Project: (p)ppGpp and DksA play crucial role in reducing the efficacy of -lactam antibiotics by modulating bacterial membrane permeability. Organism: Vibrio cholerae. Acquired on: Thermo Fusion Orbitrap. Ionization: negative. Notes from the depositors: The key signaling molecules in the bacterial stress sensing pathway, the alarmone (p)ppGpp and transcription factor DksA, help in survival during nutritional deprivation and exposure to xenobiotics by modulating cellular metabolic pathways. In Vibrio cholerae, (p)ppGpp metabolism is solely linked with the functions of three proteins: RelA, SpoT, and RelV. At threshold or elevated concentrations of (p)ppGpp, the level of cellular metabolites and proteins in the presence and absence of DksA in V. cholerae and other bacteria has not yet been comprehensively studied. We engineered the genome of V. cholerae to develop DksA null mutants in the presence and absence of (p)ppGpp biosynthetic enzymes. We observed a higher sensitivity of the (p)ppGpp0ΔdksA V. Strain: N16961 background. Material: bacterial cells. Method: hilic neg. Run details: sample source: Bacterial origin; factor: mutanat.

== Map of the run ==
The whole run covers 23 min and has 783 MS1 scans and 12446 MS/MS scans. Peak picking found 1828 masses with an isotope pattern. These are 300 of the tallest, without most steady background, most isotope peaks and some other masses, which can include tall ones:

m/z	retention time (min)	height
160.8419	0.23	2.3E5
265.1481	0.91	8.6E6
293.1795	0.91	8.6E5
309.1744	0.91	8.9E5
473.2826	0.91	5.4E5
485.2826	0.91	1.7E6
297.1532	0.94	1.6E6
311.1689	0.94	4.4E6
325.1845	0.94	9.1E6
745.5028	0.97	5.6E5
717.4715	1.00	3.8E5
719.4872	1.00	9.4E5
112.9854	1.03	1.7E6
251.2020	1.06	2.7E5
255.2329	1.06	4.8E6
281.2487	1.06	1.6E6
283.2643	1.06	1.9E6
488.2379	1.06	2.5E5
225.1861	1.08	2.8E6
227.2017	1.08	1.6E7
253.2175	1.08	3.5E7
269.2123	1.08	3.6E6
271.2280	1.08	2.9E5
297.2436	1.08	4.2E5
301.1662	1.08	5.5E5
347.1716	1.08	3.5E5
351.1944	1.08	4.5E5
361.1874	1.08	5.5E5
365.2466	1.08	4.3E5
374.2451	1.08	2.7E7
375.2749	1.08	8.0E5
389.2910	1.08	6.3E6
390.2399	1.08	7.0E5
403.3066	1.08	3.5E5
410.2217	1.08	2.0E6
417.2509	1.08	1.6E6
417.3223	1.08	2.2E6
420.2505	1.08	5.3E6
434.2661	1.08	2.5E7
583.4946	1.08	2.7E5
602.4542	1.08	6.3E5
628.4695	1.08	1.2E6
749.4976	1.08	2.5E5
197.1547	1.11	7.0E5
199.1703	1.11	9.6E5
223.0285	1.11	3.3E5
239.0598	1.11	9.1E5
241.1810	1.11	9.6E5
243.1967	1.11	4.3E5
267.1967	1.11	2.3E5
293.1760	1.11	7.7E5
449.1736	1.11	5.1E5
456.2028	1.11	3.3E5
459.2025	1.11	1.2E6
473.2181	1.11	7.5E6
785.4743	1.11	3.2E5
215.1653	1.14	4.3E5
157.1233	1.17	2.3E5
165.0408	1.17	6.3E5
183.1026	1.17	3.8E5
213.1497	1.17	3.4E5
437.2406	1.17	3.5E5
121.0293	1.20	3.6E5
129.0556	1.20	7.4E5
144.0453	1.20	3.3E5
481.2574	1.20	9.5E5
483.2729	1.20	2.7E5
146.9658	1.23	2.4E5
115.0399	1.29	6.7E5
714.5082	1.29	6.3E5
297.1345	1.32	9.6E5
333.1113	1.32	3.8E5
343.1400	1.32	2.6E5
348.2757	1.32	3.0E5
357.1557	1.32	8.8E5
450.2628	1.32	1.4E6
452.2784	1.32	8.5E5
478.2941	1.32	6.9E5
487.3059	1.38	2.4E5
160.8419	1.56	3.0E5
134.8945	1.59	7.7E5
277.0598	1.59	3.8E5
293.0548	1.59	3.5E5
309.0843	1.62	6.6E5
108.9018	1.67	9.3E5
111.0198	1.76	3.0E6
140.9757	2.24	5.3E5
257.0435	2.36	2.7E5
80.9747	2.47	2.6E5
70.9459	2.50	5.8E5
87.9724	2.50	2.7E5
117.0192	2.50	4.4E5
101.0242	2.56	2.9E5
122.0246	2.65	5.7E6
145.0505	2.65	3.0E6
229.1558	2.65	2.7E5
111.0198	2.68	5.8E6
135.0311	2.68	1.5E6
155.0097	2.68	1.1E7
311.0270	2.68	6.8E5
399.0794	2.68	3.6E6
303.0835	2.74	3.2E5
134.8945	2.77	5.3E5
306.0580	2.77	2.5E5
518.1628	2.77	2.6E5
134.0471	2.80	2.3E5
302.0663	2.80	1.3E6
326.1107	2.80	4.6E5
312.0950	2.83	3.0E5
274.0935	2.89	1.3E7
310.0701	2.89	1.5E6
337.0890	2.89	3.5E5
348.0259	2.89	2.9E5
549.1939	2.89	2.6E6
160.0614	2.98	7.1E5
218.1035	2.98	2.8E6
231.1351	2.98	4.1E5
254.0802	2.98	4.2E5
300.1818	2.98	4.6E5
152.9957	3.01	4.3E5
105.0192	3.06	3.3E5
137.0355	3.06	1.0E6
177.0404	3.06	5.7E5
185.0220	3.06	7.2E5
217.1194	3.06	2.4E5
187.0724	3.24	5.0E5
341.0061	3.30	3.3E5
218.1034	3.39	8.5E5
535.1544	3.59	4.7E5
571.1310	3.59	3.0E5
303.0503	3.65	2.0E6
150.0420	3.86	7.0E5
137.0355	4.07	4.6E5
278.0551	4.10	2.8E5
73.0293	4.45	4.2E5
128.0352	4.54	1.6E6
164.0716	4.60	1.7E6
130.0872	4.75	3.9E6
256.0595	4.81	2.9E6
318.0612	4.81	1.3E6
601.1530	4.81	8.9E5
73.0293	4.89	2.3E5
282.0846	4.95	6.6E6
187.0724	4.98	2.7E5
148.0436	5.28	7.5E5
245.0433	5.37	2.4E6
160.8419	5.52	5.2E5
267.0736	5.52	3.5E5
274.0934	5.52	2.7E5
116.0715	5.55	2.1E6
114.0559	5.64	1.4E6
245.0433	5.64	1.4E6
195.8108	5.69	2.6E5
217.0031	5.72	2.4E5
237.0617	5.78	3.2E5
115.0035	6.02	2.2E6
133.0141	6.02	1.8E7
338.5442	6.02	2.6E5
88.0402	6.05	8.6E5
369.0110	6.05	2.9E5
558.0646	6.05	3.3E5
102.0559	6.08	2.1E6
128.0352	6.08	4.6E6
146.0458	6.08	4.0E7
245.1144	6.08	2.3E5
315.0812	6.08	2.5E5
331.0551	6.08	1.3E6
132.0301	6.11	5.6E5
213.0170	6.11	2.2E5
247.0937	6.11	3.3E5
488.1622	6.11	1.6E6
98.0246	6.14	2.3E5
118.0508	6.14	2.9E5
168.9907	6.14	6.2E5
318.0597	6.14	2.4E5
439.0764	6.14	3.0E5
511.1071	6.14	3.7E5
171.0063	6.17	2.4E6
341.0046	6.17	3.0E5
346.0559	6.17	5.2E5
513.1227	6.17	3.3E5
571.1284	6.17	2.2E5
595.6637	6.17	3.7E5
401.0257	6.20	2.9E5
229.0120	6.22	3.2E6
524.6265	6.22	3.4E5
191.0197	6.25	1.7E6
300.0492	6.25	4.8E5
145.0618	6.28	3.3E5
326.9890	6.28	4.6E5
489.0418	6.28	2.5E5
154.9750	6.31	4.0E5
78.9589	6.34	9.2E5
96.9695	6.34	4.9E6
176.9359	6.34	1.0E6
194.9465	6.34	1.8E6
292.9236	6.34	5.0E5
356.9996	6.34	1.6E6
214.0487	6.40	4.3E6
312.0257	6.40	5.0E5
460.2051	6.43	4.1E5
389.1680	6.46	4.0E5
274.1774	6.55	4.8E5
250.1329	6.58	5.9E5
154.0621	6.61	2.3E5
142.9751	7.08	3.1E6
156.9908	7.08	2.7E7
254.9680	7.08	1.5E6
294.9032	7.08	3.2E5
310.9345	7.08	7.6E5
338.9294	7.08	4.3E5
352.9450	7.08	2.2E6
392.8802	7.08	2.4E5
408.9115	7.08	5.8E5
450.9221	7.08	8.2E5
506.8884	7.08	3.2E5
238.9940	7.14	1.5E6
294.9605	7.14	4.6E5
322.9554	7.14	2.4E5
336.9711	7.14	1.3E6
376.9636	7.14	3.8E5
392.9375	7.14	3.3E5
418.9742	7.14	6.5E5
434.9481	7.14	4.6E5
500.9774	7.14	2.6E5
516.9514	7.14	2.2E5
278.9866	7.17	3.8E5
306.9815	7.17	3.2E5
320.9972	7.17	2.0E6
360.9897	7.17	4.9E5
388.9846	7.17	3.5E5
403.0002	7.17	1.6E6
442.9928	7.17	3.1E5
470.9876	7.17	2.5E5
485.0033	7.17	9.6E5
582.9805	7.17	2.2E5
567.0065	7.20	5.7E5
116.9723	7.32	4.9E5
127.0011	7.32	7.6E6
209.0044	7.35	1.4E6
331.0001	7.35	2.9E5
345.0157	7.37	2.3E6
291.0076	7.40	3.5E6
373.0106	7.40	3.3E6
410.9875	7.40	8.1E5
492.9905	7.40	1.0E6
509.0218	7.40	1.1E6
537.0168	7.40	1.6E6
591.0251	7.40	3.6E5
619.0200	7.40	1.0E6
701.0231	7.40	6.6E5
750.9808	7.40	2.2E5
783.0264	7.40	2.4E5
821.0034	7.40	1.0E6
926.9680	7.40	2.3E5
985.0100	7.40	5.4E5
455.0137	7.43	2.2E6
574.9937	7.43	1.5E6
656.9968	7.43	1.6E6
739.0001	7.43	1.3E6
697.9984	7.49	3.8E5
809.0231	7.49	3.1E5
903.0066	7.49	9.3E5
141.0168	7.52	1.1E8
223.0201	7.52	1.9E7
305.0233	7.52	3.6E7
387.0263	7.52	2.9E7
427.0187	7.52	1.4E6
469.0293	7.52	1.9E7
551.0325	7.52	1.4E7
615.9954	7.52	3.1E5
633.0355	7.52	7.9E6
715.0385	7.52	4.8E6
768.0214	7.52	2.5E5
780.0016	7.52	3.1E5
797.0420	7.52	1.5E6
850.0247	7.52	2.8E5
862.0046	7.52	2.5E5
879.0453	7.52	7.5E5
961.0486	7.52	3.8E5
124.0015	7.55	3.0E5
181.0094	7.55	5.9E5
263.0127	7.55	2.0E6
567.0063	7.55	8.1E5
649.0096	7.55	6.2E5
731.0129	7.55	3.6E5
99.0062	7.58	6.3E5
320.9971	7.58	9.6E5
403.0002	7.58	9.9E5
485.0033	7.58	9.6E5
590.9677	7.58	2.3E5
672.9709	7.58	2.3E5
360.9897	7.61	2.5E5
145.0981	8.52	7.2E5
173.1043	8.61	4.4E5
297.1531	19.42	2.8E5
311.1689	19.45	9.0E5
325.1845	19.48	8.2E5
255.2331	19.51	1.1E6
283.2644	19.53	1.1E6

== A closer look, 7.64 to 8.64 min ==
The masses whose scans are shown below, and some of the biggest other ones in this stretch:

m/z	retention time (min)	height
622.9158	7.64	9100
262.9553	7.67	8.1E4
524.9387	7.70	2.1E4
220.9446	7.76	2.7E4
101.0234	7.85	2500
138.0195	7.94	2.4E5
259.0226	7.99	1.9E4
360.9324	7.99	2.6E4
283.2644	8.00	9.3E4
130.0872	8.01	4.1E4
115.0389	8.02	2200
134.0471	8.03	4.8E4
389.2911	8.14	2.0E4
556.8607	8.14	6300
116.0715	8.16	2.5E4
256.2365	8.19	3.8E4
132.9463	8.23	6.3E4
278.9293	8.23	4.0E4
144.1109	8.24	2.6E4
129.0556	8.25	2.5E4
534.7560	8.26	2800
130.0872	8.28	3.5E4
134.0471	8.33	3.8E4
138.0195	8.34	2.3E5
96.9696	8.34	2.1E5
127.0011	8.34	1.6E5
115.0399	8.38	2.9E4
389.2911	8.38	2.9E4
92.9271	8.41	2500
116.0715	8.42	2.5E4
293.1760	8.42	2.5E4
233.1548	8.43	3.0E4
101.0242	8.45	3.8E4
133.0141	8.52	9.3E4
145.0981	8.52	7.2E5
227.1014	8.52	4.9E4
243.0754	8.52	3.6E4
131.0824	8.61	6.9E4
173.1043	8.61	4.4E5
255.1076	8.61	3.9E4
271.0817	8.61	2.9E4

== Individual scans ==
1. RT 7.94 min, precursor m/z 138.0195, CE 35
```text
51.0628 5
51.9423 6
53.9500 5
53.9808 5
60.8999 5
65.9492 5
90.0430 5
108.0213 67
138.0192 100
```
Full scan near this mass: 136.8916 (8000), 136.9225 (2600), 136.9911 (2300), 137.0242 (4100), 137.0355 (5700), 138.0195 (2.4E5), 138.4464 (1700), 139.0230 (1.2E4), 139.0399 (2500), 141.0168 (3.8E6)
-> C6H4NO3-; most likely C6H5NO3 as [M-H]-. No structure assigned.

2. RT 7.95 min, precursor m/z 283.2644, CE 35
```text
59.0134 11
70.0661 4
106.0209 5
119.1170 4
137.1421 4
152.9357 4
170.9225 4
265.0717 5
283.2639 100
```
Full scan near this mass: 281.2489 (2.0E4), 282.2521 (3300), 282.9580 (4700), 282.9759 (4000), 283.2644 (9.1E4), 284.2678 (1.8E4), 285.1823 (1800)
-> Ion formula C18H35O2-; adduct and structure open.

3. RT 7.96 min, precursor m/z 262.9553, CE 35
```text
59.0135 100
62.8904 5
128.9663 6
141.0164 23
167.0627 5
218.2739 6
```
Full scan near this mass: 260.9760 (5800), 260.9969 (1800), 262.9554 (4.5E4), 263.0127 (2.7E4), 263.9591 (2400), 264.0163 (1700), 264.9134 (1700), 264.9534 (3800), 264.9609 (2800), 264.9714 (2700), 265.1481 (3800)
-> Probably not a sample metabolite as such: salt cluster ion, C4H4O6ClF3Na-. Estimated probability 0.97.

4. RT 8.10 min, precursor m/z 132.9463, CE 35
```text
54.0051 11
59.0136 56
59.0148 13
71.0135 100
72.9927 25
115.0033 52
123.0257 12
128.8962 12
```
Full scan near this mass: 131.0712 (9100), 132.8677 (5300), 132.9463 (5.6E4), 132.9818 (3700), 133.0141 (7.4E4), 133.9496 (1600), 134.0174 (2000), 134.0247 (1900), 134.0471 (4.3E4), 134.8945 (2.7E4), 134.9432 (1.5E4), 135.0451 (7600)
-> No confident match or formula. The spectrum may be mixed.

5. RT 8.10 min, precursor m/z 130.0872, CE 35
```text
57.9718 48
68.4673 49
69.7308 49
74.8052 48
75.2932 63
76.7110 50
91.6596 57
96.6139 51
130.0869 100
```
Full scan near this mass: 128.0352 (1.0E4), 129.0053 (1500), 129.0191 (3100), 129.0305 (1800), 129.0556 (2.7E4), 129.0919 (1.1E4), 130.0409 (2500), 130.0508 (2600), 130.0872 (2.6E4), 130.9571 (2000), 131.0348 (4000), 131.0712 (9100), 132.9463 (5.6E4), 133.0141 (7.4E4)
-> Tentative composition C6H12NO2-. This scan alone may not settle the call. Much of the strong signal is not assigned to this ion.

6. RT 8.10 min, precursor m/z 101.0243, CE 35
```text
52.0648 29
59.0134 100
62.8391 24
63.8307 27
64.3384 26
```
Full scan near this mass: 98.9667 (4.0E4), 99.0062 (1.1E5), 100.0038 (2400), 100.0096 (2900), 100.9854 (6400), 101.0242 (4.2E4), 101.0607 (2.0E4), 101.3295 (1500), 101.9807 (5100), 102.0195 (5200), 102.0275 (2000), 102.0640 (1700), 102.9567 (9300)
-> Ion formula C4H5O3-; adduct and structure open. This scan alone may not settle the call.

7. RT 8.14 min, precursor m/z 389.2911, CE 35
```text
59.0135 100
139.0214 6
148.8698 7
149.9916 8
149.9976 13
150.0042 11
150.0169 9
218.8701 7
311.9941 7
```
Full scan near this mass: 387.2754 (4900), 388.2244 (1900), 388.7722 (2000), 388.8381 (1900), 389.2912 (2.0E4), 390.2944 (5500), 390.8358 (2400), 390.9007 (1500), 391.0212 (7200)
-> Ion formula C21H41O6-; adduct and structure open. This scan alone may not settle the call. Estimated probability 0.91.
Annotated peaks: 59.0135: C2H3O2-

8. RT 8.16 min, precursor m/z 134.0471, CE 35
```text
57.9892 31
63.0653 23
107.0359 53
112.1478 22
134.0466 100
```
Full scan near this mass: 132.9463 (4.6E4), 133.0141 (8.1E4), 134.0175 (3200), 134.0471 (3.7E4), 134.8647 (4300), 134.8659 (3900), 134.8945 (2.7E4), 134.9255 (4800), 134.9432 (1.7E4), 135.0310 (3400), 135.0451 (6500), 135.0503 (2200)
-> Ion formula C5H4N5-; adduct and structure open.

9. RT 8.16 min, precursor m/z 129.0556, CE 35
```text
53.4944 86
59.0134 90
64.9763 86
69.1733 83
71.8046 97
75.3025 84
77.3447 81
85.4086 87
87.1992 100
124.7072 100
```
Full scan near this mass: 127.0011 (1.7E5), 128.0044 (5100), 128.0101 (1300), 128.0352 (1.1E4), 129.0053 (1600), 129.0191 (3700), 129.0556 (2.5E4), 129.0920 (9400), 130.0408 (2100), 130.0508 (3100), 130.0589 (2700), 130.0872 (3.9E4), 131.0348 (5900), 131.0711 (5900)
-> Ion formula C6H9O3-; adduct and structure open. This scan alone may not settle the call. Much of the strong signal is not assigned to this ion.

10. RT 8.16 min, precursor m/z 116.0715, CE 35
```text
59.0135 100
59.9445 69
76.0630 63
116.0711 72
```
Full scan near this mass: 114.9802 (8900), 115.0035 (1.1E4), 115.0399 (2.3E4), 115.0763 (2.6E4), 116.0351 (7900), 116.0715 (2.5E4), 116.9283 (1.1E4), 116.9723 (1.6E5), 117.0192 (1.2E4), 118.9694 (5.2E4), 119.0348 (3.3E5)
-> C5H10NO2-; most likely C5H11NO2 as [M-H]-. No structure assigned.

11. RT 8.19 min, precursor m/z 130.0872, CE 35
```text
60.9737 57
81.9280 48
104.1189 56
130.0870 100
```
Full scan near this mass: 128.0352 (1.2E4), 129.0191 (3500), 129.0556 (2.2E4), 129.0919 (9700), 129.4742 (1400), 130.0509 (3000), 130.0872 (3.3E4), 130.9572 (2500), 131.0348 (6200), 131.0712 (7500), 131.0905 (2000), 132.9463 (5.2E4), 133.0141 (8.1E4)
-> Tentative composition C6H12NO2-. Much of the strong signal is not assigned to this ion.

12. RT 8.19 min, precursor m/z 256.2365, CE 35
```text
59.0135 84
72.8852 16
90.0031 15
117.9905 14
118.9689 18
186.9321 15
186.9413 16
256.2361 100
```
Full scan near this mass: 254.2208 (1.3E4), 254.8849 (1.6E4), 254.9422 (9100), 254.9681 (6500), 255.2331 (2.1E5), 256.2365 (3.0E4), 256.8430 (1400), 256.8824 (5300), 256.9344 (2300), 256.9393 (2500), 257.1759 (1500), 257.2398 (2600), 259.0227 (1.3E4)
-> Ion formula C16H31O2-; adduct and structure open. What was isolated is the M+1 isotope of that ion.

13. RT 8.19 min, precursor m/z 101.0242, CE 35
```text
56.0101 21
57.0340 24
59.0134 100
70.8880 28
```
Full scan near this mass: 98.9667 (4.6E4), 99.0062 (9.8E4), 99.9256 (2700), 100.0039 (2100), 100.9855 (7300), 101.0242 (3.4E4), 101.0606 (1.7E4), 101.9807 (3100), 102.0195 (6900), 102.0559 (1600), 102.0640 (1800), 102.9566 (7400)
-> C4H5O3-; most likely C4H6O3 as [M-H]-. No structure assigned. Estimated probability 0.80.
Chance of each structure for C4H6O3 [M-H]-: 3,3-dihydroxycyclobutan-1-one, O=C1CC(O)(O)C1 4%; Acetic anhydride, CC(=O)OC(C)=O 4%; 4-methylideneoxetane-2,2-diol, C=C1CC(O)(O)O1 3%; something else 89%
Annotated peaks: 59.0134: C2H3O2- (loss of C2H2O); 57.0340: C3H5O- (loss of CO2)

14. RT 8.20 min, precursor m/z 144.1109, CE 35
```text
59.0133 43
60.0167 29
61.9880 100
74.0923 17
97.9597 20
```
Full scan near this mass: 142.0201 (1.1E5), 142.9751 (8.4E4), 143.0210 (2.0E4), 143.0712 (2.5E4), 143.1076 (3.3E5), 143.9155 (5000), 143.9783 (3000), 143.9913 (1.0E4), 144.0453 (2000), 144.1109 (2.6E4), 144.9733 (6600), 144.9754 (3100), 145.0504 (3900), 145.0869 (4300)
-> Ion formula C8H15O2-; adduct and structure open. What was isolated is the M+1 isotope of that ion.

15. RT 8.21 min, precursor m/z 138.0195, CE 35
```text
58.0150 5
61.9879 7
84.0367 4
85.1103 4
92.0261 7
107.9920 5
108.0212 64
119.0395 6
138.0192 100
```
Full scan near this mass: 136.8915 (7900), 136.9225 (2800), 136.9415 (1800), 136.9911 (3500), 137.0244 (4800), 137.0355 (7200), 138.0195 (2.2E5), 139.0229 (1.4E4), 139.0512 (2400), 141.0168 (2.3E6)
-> Ion formula C6H4NO3-; adduct and structure open.

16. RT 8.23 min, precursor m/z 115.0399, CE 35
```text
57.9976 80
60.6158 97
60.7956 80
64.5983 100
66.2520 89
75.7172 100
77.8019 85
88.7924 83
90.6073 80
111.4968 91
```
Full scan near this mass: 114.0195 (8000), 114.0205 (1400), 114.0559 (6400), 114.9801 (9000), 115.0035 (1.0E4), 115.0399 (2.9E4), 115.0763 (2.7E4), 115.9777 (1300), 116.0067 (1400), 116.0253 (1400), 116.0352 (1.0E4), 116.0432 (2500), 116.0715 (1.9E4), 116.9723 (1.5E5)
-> Ion formula C5H7O3-; adduct and structure open. This scan alone may not settle the call. Much of the strong signal is not assigned to this ion. The spectrum may be mixed.

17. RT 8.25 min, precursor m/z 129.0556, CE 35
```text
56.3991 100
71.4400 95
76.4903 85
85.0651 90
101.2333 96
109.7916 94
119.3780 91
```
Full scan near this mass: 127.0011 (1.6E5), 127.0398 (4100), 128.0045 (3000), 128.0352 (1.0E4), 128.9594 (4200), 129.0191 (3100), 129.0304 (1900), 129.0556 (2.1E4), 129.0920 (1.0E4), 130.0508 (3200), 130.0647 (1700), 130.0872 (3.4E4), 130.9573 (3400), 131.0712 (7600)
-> Ion formula C6H9O3-; adduct and structure open. This scan alone may not settle the call. Much of the strong signal is not assigned to this ion.

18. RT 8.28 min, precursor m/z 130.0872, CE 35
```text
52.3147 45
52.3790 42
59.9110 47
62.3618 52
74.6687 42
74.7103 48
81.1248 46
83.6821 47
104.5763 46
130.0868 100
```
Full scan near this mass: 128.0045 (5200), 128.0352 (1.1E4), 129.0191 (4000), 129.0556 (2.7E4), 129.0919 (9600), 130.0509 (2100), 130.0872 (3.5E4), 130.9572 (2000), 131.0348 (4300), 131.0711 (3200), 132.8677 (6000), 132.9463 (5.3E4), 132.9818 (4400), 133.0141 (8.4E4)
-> Tentative composition C6H12NO2-. This scan alone may not settle the call. Much of the strong signal is not assigned to this ion.

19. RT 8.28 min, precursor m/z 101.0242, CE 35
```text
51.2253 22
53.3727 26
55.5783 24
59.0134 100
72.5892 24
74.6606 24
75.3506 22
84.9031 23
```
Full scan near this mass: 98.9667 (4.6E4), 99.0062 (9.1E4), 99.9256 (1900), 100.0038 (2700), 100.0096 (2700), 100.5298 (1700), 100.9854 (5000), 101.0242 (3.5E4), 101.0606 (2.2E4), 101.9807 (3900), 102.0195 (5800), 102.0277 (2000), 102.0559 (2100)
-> Ion formula C4H5O3-; adduct and structure open. This scan alone may not settle the call. Much of the strong signal is not assigned to this ion.

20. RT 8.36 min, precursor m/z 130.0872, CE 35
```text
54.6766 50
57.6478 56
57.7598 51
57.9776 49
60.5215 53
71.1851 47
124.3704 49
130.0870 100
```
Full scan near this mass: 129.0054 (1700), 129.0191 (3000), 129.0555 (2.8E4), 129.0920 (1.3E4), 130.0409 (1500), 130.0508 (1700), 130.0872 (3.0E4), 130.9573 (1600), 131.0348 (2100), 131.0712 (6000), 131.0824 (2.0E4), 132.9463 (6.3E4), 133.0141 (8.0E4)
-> Tentative composition C6H12NO2-. This scan alone may not settle the call. Much of the strong signal is not assigned to this ion.

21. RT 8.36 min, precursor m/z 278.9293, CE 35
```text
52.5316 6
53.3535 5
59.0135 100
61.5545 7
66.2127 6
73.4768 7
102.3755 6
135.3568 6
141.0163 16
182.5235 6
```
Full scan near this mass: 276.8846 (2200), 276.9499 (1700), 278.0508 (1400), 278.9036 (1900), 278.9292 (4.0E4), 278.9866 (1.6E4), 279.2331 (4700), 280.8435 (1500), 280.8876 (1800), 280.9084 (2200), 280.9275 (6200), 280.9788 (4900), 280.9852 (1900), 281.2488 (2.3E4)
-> Probably not a sample metabolite as such: salt cluster ion, C4H6O8ClNaK-. Estimated probability 0.97.

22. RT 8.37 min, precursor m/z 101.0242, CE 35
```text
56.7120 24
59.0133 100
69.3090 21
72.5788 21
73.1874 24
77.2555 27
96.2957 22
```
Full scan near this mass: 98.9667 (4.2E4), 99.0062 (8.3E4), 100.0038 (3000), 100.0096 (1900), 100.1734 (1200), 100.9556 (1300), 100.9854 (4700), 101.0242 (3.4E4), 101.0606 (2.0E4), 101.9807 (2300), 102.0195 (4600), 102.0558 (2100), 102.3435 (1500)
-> Ion formula C4H5O3-; adduct and structure open. This scan alone may not settle the call. Much of the strong signal is not assigned to this ion.

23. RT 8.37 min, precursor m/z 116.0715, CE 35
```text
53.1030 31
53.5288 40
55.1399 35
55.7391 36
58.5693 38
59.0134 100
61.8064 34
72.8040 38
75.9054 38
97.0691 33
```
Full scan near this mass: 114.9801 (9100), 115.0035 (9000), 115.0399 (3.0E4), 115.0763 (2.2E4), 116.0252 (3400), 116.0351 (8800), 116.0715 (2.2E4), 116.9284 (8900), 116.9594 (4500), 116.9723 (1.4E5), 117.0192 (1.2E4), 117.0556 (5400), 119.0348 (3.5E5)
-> C5H10NO2-; most likely C5H11NO2 as [M-H]-. No structure assigned. Much of the strong signal is not assigned to this ion.

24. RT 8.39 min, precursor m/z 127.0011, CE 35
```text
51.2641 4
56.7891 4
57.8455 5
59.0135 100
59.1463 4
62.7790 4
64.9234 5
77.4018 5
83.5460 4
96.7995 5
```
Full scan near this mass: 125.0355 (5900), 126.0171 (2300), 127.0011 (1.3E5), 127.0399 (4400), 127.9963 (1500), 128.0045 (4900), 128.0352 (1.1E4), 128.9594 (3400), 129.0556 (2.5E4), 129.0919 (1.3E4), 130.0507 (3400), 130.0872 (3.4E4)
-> Tentative composition C3H4NaO4-. Another ion of the same compound would help confirm this. Estimated probability 0.86.
Annotated peaks: 59.0135: C2H3O2- (loss of CHNaO2)

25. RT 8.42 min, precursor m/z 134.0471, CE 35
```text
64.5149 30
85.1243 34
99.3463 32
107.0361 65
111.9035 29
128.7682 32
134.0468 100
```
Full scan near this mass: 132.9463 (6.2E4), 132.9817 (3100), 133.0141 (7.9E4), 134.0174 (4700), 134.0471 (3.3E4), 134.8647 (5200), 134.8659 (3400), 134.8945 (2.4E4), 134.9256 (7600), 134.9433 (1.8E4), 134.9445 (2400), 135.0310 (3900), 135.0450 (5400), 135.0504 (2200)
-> Ion formula C5H4N5-; adduct and structure open. This scan alone may not settle the call.

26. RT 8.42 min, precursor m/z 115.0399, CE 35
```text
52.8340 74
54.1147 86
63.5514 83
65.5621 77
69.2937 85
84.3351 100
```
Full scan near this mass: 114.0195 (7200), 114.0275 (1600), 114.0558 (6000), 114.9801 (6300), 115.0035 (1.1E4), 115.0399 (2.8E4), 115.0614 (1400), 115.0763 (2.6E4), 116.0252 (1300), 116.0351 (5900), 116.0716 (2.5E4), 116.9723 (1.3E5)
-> Tentative composition C5H7O3-. This scan alone may not settle the call. Much of the strong signal is not assigned to this ion. The spectrum may be mixed.

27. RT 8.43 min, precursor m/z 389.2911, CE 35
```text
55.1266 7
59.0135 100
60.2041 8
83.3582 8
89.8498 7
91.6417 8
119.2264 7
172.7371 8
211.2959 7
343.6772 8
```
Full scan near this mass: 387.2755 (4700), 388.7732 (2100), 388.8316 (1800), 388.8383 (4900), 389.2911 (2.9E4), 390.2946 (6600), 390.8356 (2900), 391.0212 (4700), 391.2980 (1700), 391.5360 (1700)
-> Ion formula C21H41O6-; adduct and structure open. This scan alone may not settle the call. Estimated probability 0.94.
Annotated peaks: 59.0135: C2H3O2-

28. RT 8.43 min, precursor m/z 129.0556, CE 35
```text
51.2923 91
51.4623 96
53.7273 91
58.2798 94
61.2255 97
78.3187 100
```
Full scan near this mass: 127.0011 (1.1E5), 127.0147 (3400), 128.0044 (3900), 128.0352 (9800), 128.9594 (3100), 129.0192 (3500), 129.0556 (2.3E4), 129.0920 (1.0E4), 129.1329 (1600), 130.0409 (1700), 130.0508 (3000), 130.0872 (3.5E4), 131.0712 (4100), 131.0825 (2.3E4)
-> Tentative composition C6H9O3-. This scan alone may not settle the call. Much of the strong signal is not assigned to this ion.

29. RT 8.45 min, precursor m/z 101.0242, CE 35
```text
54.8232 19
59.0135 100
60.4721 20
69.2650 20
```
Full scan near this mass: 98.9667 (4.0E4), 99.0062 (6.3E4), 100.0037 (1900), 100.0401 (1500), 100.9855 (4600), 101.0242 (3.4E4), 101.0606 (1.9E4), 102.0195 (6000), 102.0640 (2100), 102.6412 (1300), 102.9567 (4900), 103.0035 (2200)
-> C4H5O3-; most likely C4H6O3 as [M-H]-. No structure assigned. This scan alone may not settle the call. Estimated probability 0.91.
Chance of each structure for C4H6O3 [M-H]-: Acetic anhydride, CC(=O)OC(C)=O 18%; 3,4-dihydroxybut-3-en-2-one, CC(=O)C(O)=CO 15%; Methyl pyruvate, COC(=O)C(C)=O 3%; something else 64%
Annotated peaks: 59.0135: C2H3O2- (loss of C2H2O)

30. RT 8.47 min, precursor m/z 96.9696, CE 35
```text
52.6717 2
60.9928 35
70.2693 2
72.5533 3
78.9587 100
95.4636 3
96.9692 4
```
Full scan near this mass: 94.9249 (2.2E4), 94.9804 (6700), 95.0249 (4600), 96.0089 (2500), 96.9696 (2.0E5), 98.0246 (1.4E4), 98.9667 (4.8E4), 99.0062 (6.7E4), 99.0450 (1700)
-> CH2ClO3-; most likely CH3ClO3 as [M-H]-. No structure assigned. This scan alone may not settle the call. Estimated probability 0.77.
Chance of each structure: chloromethanetriol, OC(O)(O)Cl as [M-H]- 32%; Carbonic acid, O=C(O)O as [M+Cl]- 6%; something else 62%
Annotated peaks: 96.9692: CH2ClO3- precursor; 78.9587: CClO2- (loss of H2O); 60.9928: CHO3- (loss of HCl)

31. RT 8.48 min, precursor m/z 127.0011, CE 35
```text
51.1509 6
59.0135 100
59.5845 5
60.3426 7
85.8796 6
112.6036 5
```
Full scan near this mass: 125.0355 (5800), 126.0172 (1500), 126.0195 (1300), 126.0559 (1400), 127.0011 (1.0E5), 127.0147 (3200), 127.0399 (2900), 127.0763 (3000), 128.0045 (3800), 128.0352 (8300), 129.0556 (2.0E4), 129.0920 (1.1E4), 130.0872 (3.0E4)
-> Tentative composition C3H4NaO4-. Another ion of the same compound would help confirm this. Estimated probability 0.85.
Annotated peaks: 59.0135: C2H3O2- (loss of CHNaO2)

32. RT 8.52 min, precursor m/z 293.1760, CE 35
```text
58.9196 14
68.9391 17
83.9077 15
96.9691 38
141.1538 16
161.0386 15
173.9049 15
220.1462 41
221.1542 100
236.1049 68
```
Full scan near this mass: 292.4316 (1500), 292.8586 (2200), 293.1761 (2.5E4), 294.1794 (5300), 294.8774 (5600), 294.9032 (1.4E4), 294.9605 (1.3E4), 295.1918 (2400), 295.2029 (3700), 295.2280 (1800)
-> Ion formula C17H25O4-; adduct and structure open. This scan alone may not settle the call. Estimated probability 0.98.
Annotated peaks: 236.1049: C13H16O4-•; 221.1542: C14H21O2- (loss of C3H4O2); 220.1462: C14H20O2-•

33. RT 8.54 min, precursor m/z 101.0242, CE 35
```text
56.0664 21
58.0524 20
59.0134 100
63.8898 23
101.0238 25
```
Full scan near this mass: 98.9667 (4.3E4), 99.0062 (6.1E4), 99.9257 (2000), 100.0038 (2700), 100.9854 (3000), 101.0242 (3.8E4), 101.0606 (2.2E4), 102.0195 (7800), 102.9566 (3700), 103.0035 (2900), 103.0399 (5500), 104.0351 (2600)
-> C4H5O3-; most likely C4H6O3 as [M-H]-. No structure assigned. This scan alone may not settle the call. Estimated probability 0.82.
Chance of each structure for C4H6O3 [M-H]-: Acetic anhydride, CC(=O)OC(C)=O 22%; something else 78%
Annotated peaks: 101.0238: C4H5O3- precursor; 59.0134: C2H3O2- (loss of C2H2O)

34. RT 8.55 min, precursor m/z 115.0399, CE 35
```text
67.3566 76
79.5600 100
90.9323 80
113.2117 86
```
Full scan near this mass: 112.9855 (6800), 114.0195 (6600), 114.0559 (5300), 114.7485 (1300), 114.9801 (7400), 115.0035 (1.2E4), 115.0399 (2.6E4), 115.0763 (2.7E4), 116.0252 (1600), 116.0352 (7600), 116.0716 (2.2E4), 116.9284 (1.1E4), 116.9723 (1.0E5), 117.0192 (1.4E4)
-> Tentative composition C5H7O3-. This scan alone may not settle the call. Much of the strong signal is not assigned to this ion. The spectrum may be mixed.

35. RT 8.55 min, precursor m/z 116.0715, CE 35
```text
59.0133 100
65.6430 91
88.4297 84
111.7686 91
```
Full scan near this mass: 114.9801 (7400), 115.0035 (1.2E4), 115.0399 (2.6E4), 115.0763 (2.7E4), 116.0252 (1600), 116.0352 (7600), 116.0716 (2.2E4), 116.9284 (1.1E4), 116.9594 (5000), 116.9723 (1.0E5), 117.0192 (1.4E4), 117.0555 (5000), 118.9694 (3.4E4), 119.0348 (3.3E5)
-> Ion formula C5H10NO2-; adduct and structure open. This scan alone may not settle the call. Much of the strong signal is not assigned to this ion.

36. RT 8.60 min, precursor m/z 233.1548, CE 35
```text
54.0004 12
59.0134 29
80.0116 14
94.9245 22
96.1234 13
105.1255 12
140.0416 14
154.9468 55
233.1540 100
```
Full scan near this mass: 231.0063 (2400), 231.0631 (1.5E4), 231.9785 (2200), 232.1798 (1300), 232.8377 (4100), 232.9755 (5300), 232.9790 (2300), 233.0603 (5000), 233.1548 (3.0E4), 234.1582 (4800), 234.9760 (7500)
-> Ion formula C15H21O2-; adduct and structure open. This scan alone may not settle the call. Much of the strong signal is not assigned to this ion.

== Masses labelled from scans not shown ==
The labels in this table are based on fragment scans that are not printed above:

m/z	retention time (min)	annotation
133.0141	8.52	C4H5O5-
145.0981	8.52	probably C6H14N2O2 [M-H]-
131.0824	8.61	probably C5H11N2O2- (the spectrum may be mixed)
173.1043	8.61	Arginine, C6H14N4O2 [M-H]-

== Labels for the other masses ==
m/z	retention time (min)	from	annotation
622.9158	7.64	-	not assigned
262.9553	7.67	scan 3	probably a salt cluster ion
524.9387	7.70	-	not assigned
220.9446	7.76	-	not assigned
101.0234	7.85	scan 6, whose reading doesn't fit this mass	not assigned
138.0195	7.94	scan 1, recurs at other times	probably C6H5NO3 [M-H]- (perhaps background, or a peak's tail)
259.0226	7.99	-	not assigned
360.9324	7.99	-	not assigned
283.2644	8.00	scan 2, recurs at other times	probably C18H35O2- (perhaps background, or a peak's tail)
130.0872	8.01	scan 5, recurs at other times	tentatively C6H12NO2- (the spectrum may be mixed) (perhaps background, or a peak's tail)
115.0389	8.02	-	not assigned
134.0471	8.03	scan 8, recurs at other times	probably C5H4N5- (perhaps background, or a peak's tail)
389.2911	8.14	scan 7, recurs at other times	probably C21H41O6- (perhaps background, or a peak's tail)
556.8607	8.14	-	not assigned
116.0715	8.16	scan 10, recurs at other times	probably C5H11NO2 [M-H]- (perhaps background, or a peak's tail)
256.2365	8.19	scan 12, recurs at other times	perhaps an isotope peak of C16H31O2- (perhaps background, or a peak's tail)
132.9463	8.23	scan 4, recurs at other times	not assigned (perhaps background, or a peak's tail)
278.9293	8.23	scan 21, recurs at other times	probably a salt cluster ion (perhaps background, or a peak's tail)
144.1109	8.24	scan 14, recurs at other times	perhaps an isotope peak of C8H15O2- (perhaps background, or a peak's tail)
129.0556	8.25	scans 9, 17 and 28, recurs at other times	probably C6H9O3- (the spectrum may be mixed) (perhaps background, or a peak's tail)
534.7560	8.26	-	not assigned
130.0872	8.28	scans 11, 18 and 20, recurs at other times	tentatively C6H12NO2- (the spectrum may be mixed) (perhaps background, or a peak's tail)
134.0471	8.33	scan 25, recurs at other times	probably C5H4N5- (perhaps background, or a peak's tail)
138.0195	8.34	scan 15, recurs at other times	probably C6H4NO3- (perhaps background, or a peak's tail)
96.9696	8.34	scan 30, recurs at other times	probably CH3ClO3 [M-H]- (perhaps background, or a peak's tail)
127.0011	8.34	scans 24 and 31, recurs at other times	tentatively C3H4NaO4- (perhaps background, or a peak's tail)
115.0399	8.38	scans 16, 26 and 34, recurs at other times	probably C5H7O3- (the spectrum may be mixed) (perhaps background, or a peak's tail)
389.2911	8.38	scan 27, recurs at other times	probably C21H41O6- (perhaps background, or a peak's tail)
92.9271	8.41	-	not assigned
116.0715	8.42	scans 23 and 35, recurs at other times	probably C5H11NO2 [M-H]- (the spectrum may be mixed) (perhaps background, or a peak's tail)
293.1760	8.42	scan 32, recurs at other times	probably C17H25O4- (perhaps background, or a peak's tail)
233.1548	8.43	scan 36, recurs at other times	probably C15H21O2- (the spectrum may be mixed) (perhaps background, or a peak's tail)
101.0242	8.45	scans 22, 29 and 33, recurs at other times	probably C4H6O3 [M-H]- (perhaps background, or a peak's tail)
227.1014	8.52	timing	probably [M-H+CH3COONa]- of the molecule that gives 145.0981 (C6H14N2O2)
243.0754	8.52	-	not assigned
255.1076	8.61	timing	probably [M-H+CH3COONa]- of the molecule that gives 173.1043 (Arginine)
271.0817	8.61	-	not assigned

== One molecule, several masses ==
- At 8.52 min, 2 masses probably come from one molecule, C6H14N2O2: 145.0981 [M-H]- and 227.1014 [M-H+CH3COONa]-.
- At 8.61 min, 2 masses probably come from one molecule, Arginine (C6H14N4O2): 173.1043 [M-H]- and 255.1076 [M-H+CH3COONa]-.